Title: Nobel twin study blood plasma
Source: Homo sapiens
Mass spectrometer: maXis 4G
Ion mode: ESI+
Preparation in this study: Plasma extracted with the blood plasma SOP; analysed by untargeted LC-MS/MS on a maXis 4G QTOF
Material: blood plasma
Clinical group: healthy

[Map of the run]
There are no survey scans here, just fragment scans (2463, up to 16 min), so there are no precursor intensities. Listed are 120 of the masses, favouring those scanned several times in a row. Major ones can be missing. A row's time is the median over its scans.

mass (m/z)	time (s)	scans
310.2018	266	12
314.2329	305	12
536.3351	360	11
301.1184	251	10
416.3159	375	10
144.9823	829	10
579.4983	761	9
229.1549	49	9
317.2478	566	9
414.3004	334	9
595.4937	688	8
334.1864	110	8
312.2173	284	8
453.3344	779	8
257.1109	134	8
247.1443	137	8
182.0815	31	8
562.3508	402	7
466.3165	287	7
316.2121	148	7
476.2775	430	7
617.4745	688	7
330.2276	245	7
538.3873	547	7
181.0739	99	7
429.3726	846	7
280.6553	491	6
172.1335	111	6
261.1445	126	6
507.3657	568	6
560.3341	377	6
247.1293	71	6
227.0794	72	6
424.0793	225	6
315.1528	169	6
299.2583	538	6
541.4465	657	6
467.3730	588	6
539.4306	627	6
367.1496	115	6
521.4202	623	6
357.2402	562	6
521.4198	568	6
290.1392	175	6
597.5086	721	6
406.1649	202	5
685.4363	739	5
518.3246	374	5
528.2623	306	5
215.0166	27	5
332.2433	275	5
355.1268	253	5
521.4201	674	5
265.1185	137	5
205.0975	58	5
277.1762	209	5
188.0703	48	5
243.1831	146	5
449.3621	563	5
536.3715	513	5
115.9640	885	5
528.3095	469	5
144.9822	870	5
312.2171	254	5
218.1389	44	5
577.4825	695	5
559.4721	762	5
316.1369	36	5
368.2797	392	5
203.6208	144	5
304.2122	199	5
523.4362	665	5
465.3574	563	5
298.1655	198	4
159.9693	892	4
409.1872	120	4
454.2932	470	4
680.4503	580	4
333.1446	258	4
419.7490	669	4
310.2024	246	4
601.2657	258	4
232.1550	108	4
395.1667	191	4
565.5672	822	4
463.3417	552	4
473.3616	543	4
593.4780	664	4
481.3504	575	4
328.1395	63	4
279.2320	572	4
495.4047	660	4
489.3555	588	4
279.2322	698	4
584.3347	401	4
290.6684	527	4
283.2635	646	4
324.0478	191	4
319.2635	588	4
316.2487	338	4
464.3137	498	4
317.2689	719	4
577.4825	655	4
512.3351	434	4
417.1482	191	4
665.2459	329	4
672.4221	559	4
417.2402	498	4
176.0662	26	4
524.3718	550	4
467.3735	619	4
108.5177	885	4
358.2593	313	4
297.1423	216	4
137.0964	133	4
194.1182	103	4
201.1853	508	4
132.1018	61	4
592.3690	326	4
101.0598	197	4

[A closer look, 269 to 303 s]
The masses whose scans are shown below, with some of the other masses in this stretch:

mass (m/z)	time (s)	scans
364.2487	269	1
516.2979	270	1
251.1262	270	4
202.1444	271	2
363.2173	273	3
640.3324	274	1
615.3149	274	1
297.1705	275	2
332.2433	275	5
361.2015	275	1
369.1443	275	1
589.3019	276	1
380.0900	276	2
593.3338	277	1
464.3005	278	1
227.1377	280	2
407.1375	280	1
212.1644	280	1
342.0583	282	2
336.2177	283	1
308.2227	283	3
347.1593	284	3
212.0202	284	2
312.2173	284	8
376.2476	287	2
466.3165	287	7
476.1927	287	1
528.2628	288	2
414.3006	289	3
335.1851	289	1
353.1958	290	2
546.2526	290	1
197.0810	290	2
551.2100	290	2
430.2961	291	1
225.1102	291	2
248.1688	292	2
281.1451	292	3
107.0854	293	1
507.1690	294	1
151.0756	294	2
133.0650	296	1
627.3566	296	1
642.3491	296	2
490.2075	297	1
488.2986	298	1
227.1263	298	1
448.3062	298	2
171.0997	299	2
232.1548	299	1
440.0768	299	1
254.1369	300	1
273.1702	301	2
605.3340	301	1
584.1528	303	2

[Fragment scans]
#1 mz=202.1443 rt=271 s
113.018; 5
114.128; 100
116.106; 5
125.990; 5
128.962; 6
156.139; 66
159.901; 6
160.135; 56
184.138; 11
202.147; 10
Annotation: Tentatively N-Acetylaminooctanoic acid, CCCCCCC(NC(C)=O)C(=O)O (C10H19NO3, [M+H]+). This scan alone may not settle the call. Confidence 0.51.
Assigned peaks:
114.128: C7H16N+ (loss of C3H4O3)
116.106: C6H14NO+ (loss of C4H6O2)
156.139: C9H18NO+ (loss of CH2O2)
Candidates for C10H19NO3 [M+H]+, with the chance of each:
N-Acetylaminooctanoic acid, CCCCCCC(NC(C)=O)C(=O)O 0.51
not listed 0.49

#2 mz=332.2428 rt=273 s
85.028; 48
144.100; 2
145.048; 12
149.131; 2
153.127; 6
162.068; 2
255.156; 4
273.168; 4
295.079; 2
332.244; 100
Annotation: Best ion formula, uncertain: C17H34NO5+. Confidence 0.59.
Assigned peaks:
85.028: C4H5O2+
153.127: C10H17O+
332.244: C17H34NO5+ precursor

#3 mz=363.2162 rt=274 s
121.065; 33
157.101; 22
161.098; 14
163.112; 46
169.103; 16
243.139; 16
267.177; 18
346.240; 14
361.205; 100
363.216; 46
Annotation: The ion is C21H31O5+.

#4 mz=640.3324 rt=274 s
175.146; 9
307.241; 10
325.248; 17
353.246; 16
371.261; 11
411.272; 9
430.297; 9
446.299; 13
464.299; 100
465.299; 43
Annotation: Best ion formula, uncertain: C32H50NO12+. Confidence 0.65.
Assigned peaks:
430.297: C26H40NO4+
464.299: C26H42NO6+
465.299: C30H41O4+

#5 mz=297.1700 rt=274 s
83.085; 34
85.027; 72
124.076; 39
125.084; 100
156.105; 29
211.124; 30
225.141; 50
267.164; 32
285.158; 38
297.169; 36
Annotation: Small ions: 124.076 C7H10NO+, 83.085 C6H11+.

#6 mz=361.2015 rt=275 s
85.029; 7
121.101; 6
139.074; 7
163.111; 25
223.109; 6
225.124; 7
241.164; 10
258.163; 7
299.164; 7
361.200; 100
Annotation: The ion is C21H29O5+.

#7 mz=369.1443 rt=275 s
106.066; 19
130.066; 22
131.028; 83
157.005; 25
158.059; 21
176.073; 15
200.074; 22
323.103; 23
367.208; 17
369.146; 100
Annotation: Best ion formula, uncertain: C20H21N2O5+.

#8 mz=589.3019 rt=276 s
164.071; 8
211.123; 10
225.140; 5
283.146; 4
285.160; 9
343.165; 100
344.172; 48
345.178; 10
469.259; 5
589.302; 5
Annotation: [M+H]+ of C33H40N4O6; a weak lead is C=CC1=C(C)C(CC2=NC(=Cc3[nH]c(CC4NC(=O)C(C)=C4CC)c(C)c3CCC(=O)O)C(CCC(=O)O)=C2C)NC1=O or something close to it. Confidence 0.51. Likely class: Tetrapyrroles and derivatives.
Assigned peaks:
164.071: C9H10NO2+
211.123: C14H15N2+
285.160: C17H21N2O2+
343.165: C19H23N2O4+
345.178: C14H25N4O6+
589.302: C33H41N4O6+ precursor
Candidates for C33H40N4O6 [M+H]+, with the chance of each:
C=CC1=C(C)C(CC2=NC(=Cc3[nH]c(CC4NC(=O)C(C)=C4CC)c(C)c3CCC(=O)O)C(CCC(=O)O)=C2C)NC1=O 0.32
not listed 0.68

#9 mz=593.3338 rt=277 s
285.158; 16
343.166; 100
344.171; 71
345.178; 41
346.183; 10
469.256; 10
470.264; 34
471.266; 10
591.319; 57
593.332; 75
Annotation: Ion C33H45N4O6+, likely [M+H]+ of C33H44N4O6; structure open. Confidence 0.84.
Assigned peaks:
285.158: C14H23NO5+•
343.166: C19H23N2O4+
345.178: C14H25N4O6+
469.256: C26H35N3O5+•
470.264: C26H36N3O5+
593.332: C33H45N4O6+ precursor
Candidates for C33H44N4O6 [M+H]+, with the chance of each:
CCC1=C(C)C(=O)NC1CC1=NC(=Cc2[nH]c(CC3NC(=O)C(CC)C3C)c(C)c2CCC(=O)O)C(CCC(=O)O)=C1C (in silico) 0.12
CCC=C(C)C(Cc1[nH]c(C=C2N=C(CC3NC(=O)C(C)=C3CC)C(C)=C2CCC(=O)O)c(CCC(=O)O)c1C)NC=O 0.04
not listed 0.84

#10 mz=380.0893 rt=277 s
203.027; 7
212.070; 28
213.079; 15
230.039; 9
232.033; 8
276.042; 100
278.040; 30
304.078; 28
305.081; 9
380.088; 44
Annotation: Best ion formula, uncertain: C18H19ClNO6+. Confidence 0.60.
Assigned peaks:
212.070: C13H10NO2+
213.079: C13H11NO2+•
276.042: C14H11ClNO3+
380.088: C18H19ClNO6+ precursor
Candidates for C18H18ClNO6 [M+H]+, with the chance of each:
CC1CC2OC2C=CC=CC(=NO)Cc2c(Cl)c(O)cc(O)c2C(=O)O1 0.14
CCOC(=O)c1c(-c2cccc(O)c2Cl)cc(C)nc1COCC(=O)O (in silico) 0.05
CCOC(=O)c1c(-c2cc(O)ccc2Cl)cc(C)nc1COCC(=O)O (in silico) 0.04
not listed 0.77

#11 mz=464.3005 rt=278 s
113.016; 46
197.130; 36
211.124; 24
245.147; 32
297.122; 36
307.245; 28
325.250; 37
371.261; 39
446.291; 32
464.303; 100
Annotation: Best ion formula, uncertain: C26H42NO6+.

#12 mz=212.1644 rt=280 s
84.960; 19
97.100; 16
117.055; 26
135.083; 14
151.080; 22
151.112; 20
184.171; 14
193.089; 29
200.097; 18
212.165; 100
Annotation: Best ion formula, uncertain: C12H22NO2+. Some main peaks are unassigned, so the spectrum may be mixed.

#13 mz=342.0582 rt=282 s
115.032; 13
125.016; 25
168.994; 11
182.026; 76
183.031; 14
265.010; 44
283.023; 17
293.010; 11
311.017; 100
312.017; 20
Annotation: Precursor loses CH5N to 311.017.

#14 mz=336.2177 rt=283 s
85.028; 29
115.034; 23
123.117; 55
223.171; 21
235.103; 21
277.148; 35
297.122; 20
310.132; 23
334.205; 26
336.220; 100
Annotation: Small ions: 123.117 C9H15+, 85.028 C4H5O2+.

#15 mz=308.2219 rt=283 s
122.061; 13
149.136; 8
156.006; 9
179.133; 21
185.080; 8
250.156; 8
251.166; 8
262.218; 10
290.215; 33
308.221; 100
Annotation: Ion C18H30NO3+, likely [M+H]+ of C18H29NO3; structure open.

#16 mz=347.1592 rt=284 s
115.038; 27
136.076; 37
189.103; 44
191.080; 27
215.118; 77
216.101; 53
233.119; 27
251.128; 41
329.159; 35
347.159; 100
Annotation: Best ion formula, uncertain: C18H23N2O5+. This scan alone may not settle the call.

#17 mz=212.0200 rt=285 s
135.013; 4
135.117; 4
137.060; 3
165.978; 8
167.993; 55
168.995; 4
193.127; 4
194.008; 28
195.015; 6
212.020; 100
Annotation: Tentatively 2-(1,3-benzothiazol-2-ylsulfanyl)ethanol, OCCSc1nc2ccccc2s1 (C9H9NOS2, [M+H]+). This scan alone may not settle the call. Confidence 0.68.
Assigned peaks:
165.978: C7H4NS2+ (loss of C2H6O)
167.993: C7H6NS2+ (loss of C2H4O)
212.020: C9H10NOS2+ precursor
Candidates for C9H9NOS2 [M+H]+, with the chance of each:
2-(1,3-benzothiazol-2-ylsulfanyl)ethanol, OCCSc1nc2ccccc2s1 0.68
1-(1,3-benzothiazol-2-ylsulfanyl)ethanol, CC(O)Sc1nc2ccccc2s1 0.03
2-(2,1-benzothiazol-3-ylsulfanyl)ethanol, OCCSc1snc2ccccc12 0.03
not listed 0.26

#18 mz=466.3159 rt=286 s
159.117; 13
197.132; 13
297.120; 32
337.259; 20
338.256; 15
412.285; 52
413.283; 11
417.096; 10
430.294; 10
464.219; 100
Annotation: Best ion formula, uncertain: C26H44NO6+. Confidence 0.61. Likely class: Steroids and steroid derivatives.
Assigned peaks:
159.117: C12H15+
197.132: C15H17+
297.120: C14H19NO6+•
337.259: C17H37O6+
412.285: C26H38NO3+ (loss of 3 H2O)
430.294: C26H40NO4+ (loss of 2 H2O)

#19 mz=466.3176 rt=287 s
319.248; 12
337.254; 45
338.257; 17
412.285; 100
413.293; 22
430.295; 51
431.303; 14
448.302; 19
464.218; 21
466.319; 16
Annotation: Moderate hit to glycocholic acid, CC(CCC(=O)NCC(=O)O)C1CCC2C3C(O)CC4CC(O)CCC4(C)C3CC(O)C12C; C26H43NO6 as [M+H]+. The formula is firmer than the structure.
Assigned peaks:
337.254: C24H33O+
412.285: C26H38NO3+ (loss of 3 H2O)
413.293: C26H39NO3+•
430.295: C26H40NO4+ (loss of 2 H2O)
431.303: C26H41NO4+•
466.319: C26H44NO6+ precursor

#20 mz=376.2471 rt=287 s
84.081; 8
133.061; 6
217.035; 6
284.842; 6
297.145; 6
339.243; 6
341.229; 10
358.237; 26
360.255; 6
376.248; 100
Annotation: The ion is C22H34NO4+. This scan alone may not settle the call.

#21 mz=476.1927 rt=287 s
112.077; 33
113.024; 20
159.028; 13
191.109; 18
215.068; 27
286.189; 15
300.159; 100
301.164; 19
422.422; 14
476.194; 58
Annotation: Best ion formula, uncertain: C24H30NO9+. This scan alone may not settle the call.

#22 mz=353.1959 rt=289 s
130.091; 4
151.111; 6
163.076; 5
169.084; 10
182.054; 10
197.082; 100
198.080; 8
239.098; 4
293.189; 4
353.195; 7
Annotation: Best ion formula, uncertain: C19H29O6+. Confidence 0.80.
Assigned peaks:
163.076: C10H11O2+
197.082: C10H13O4+
Candidates for C19H28O6 [M+H]+, with the chance of each:
COC1=C(OC)C(=O)C(CCCCCCCCCC(=O)O)=C(C)C1=O 0.14
not listed 0.86

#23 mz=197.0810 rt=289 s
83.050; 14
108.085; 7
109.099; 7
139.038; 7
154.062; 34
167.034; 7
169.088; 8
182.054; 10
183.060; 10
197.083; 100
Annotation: Unknown.

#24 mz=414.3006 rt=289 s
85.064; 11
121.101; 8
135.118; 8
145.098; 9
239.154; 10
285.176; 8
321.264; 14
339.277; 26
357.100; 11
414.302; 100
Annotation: Best ion formula, uncertain: C26H40NO3+.

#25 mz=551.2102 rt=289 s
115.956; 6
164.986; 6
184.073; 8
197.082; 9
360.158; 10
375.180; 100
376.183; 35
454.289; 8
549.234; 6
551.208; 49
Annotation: The ion is C25H36NaO12+. Confidence 0.92.
Assigned peaks:
197.082: C10H13O4+
360.158: C20H24O6+•
375.180: C21H27O6+
551.208: C25H36NaO12+ precursor

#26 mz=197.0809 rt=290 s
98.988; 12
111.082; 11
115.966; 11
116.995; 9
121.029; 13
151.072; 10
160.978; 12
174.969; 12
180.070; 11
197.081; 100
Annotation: Ion C10H13O4+, likely [M+H]+ of C10H12O4; structure open.

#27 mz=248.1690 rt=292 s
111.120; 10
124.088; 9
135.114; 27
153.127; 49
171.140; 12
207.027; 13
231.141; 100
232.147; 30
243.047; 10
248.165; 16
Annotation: Best ion formula, uncertain: C12H26NO2S+. This scan alone may not settle the call. Confidence 0.70.
Assigned peaks:
153.127: C10H17O+
231.141: C12H23O2S+ (loss of NH3)
248.165: C12H26NO2S+ precursor

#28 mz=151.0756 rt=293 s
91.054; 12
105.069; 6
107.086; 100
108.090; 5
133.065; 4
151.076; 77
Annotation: The ion is C9H11O2+. Confidence 1.00.
Assigned peaks:
91.054: C7H7+ (loss of C2H4O2)
107.086: C8H11+ (loss of CO2)
133.065: C9H9O+ (loss of H2O)
151.076: C9H11O2+ precursor

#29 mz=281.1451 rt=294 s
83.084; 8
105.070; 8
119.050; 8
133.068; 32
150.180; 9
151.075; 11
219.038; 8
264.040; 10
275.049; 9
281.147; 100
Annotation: Not annotated.

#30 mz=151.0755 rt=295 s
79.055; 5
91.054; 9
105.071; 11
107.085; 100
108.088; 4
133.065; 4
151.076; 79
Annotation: The ion is C9H11O2+. Confidence 1.00.
Assigned peaks:
79.055: C6H7+ (loss of C3H4O2)
91.054: C7H7+ (loss of C2H4O2)
105.071: C8H9+ (loss of CH2O2)
107.085: C8H11+ (loss of CO2)
133.065: C9H9O+ (loss of H2O)
151.076: C9H11O2+ precursor

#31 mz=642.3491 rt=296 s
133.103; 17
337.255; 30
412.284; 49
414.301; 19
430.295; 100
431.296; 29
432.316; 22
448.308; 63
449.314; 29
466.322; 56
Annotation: Ion C32H52NO12+, likely [M+H]+ of C32H51NO12; structure open. Confidence 0.84. Likely class: Steroids and steroid derivatives.
Assigned peaks:
412.284: C26H38NO3+
414.301: C26H40NO3+
430.295: C26H40NO4+
448.308: C26H42NO5+
Candidates for C32H51NO12 [M+H]+, with the chance of each:
CC(CCC(=O)NCC(=O)O)C1CCC2C3C(O)CC4CC(OC5OC(C(=O)O)C(O)C(O)C5O)CCC4(C)C3CC(O)C12C 0.38
CC(CCC(=O)NCC(=O)O)C1CCC2C3CCC4CC(OC5OC(C(=O)O)C(O)C(O)C5O)CC(O)C4(C)C3CC(O)C12C 0.08
not listed 0.54

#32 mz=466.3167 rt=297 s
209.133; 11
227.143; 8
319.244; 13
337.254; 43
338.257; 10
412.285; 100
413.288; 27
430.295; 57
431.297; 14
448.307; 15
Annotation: Level 2: glycocholic acid | C26H43NO6 | [M+H]+ | CC(CCC(=O)NCC(=O)O)C1CCC2C3C(O)CC4CC(O)CCC4(C)C3CC(O)C12C.
Assigned peaks:
209.133: C16H17+
227.143: C16H19O+
337.254: C24H33O+
412.285: C26H38NO3+ (loss of 3 H2O)
430.295: C26H40NO4+ (loss of 2 H2O)
448.307: C26H42NO5+ (loss of H2O)

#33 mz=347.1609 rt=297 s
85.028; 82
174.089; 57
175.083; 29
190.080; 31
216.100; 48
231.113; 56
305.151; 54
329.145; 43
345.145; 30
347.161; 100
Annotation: Best ion formula, uncertain: C18H23N2O5+. This scan alone may not settle the call.

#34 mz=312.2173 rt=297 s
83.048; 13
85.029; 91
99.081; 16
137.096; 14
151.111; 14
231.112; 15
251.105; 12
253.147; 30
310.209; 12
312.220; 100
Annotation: Unknown.

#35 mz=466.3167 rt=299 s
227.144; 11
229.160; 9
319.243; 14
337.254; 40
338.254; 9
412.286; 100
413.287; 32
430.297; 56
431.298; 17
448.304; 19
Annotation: Putatively glycocholic acid (C26H43NO6, [M+H]+): CC(CCC(=O)NCC(=O)O)C1CCC2C3C(O)CC4CC(O)CCC4(C)C3CC(O)C12C.
Assigned peaks:
227.144: C16H19O+
319.243: C24H31+
337.254: C24H33O+
412.286: C26H38NO3+ (loss of 3 H2O)
430.297: C26H40NO4+ (loss of 2 H2O)

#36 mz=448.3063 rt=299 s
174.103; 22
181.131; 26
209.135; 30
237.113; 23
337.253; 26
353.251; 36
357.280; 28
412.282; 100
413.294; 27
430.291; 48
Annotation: Best ion formula, uncertain: C26H42NO5+. May be an in-source fragment. Some main peaks are unassigned, so the spectrum may be mixed.

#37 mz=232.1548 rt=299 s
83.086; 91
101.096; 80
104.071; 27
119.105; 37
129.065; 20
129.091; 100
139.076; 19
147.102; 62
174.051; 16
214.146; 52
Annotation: The ion is C11H22NO4+. Confidence 0.98.
Assigned peaks:
83.086: C6H11+
101.096: C6H13O+
104.071: C4H10NO2+
129.091: C7H13O2+
139.076: C8H11O2+
147.102: C7H15O3+ (loss of C4H7NO)

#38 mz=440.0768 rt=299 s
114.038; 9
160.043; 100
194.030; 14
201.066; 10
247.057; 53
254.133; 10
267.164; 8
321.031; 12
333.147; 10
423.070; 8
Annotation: Unassigned.

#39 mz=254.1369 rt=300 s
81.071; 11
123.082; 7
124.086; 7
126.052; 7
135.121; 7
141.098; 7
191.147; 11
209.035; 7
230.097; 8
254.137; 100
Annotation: The ion is C11H21NNaO4+. This ion alone may not settle the call.

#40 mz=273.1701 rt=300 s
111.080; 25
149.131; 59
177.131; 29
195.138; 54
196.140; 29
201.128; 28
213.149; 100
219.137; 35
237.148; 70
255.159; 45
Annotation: The ion is C14H25O5+. This ion alone may not settle the call.

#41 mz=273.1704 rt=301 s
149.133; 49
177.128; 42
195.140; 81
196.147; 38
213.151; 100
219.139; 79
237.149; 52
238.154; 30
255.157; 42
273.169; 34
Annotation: Best ion formula, uncertain: C14H25O5+. Some main peaks are unassigned, so the spectrum may be mixed.

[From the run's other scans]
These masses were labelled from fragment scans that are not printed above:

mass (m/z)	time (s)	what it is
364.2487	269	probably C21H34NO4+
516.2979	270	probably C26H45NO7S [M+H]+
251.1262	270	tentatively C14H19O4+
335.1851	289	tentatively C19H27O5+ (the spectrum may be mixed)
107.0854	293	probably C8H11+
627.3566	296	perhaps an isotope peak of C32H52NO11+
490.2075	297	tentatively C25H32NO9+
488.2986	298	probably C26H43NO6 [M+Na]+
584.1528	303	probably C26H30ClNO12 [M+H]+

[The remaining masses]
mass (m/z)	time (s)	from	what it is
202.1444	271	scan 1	tentatively N-Acetylaminooctanoic acid, C10H19NO3 [M+H]+
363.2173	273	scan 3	probably C21H31O5+
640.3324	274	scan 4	tentatively C32H50NO12+
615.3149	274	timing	probably [M+Na]+ of the molecule that gives 593.3338 (C33H44N4O6)
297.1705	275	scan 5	no label
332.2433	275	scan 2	tentatively C17H34NO5+
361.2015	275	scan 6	probably C21H29O5+
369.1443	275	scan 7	tentatively C20H21N2O5+
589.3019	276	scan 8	tentatively C=CC1=C(C)C(CC2=NC(=Cc3[nH]c(CC4NC(=O)C(C)=C4CC)c(C)c3CCC(=O)O)C(CCC(=O)O)=C2C)NC1=O or an isomer, C33H40N4O6 [M+H]+
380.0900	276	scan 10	tentatively C18H19ClNO6+
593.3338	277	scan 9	probably C33H44N4O6 [M+H]+
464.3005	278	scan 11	tentatively C26H42NO6+
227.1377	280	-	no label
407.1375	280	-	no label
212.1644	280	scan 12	tentatively C12H22NO2+ (the spectrum may be mixed)
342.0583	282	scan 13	no label
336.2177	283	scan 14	no label
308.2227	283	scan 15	probably C18H29NO3 [M+H]+
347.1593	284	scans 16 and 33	tentatively C18H23N2O5+
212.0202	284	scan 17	tentatively 2-(1,3-benzothiazol-2-ylsulfanyl)ethanol, C9H9NOS2 [M+H]+, usually a lab contaminant
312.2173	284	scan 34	no label
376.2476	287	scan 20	probably C22H34NO4+
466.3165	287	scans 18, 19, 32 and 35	putatively glycocholic acid, C26H43NO6 [M+H]+
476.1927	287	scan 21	tentatively C24H30NO9+
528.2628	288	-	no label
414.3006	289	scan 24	tentatively C26H40NO3+
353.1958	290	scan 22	tentatively C19H29O6+
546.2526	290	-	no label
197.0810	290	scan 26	probably C10H12O4 [M+H]+
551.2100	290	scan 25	C25H36NaO12+
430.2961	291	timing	probably [M+H-2H2O]+ of the molecule that gives 466.3165 (putatively glycocholic acid)
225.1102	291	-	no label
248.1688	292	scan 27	tentatively C12H26NO2S+
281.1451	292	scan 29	no label
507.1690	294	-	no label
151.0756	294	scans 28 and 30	C9H11O2+
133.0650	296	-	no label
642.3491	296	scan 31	probably C32H51NO12 [M+H]+
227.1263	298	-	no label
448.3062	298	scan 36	tentatively C26H42NO5+ (the spectrum may be mixed)
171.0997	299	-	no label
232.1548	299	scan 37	C11H22NO4+
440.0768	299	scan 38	no label
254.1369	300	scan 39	probably C11H21NNaO4+
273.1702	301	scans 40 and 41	probably C14H25O5+
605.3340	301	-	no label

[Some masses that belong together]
- At 277 s, 2 masses probably come from one molecule, C33H44N4O6: 593.3338 [M+H]+ and 615.3149 [M+Na]+.
- At 287 s, 2 masses probably come from one molecule, putatively glycocholic acid (C26H43NO6): 466.3165 [M+H]+ and 430.2961 [M+H-2H2O]+.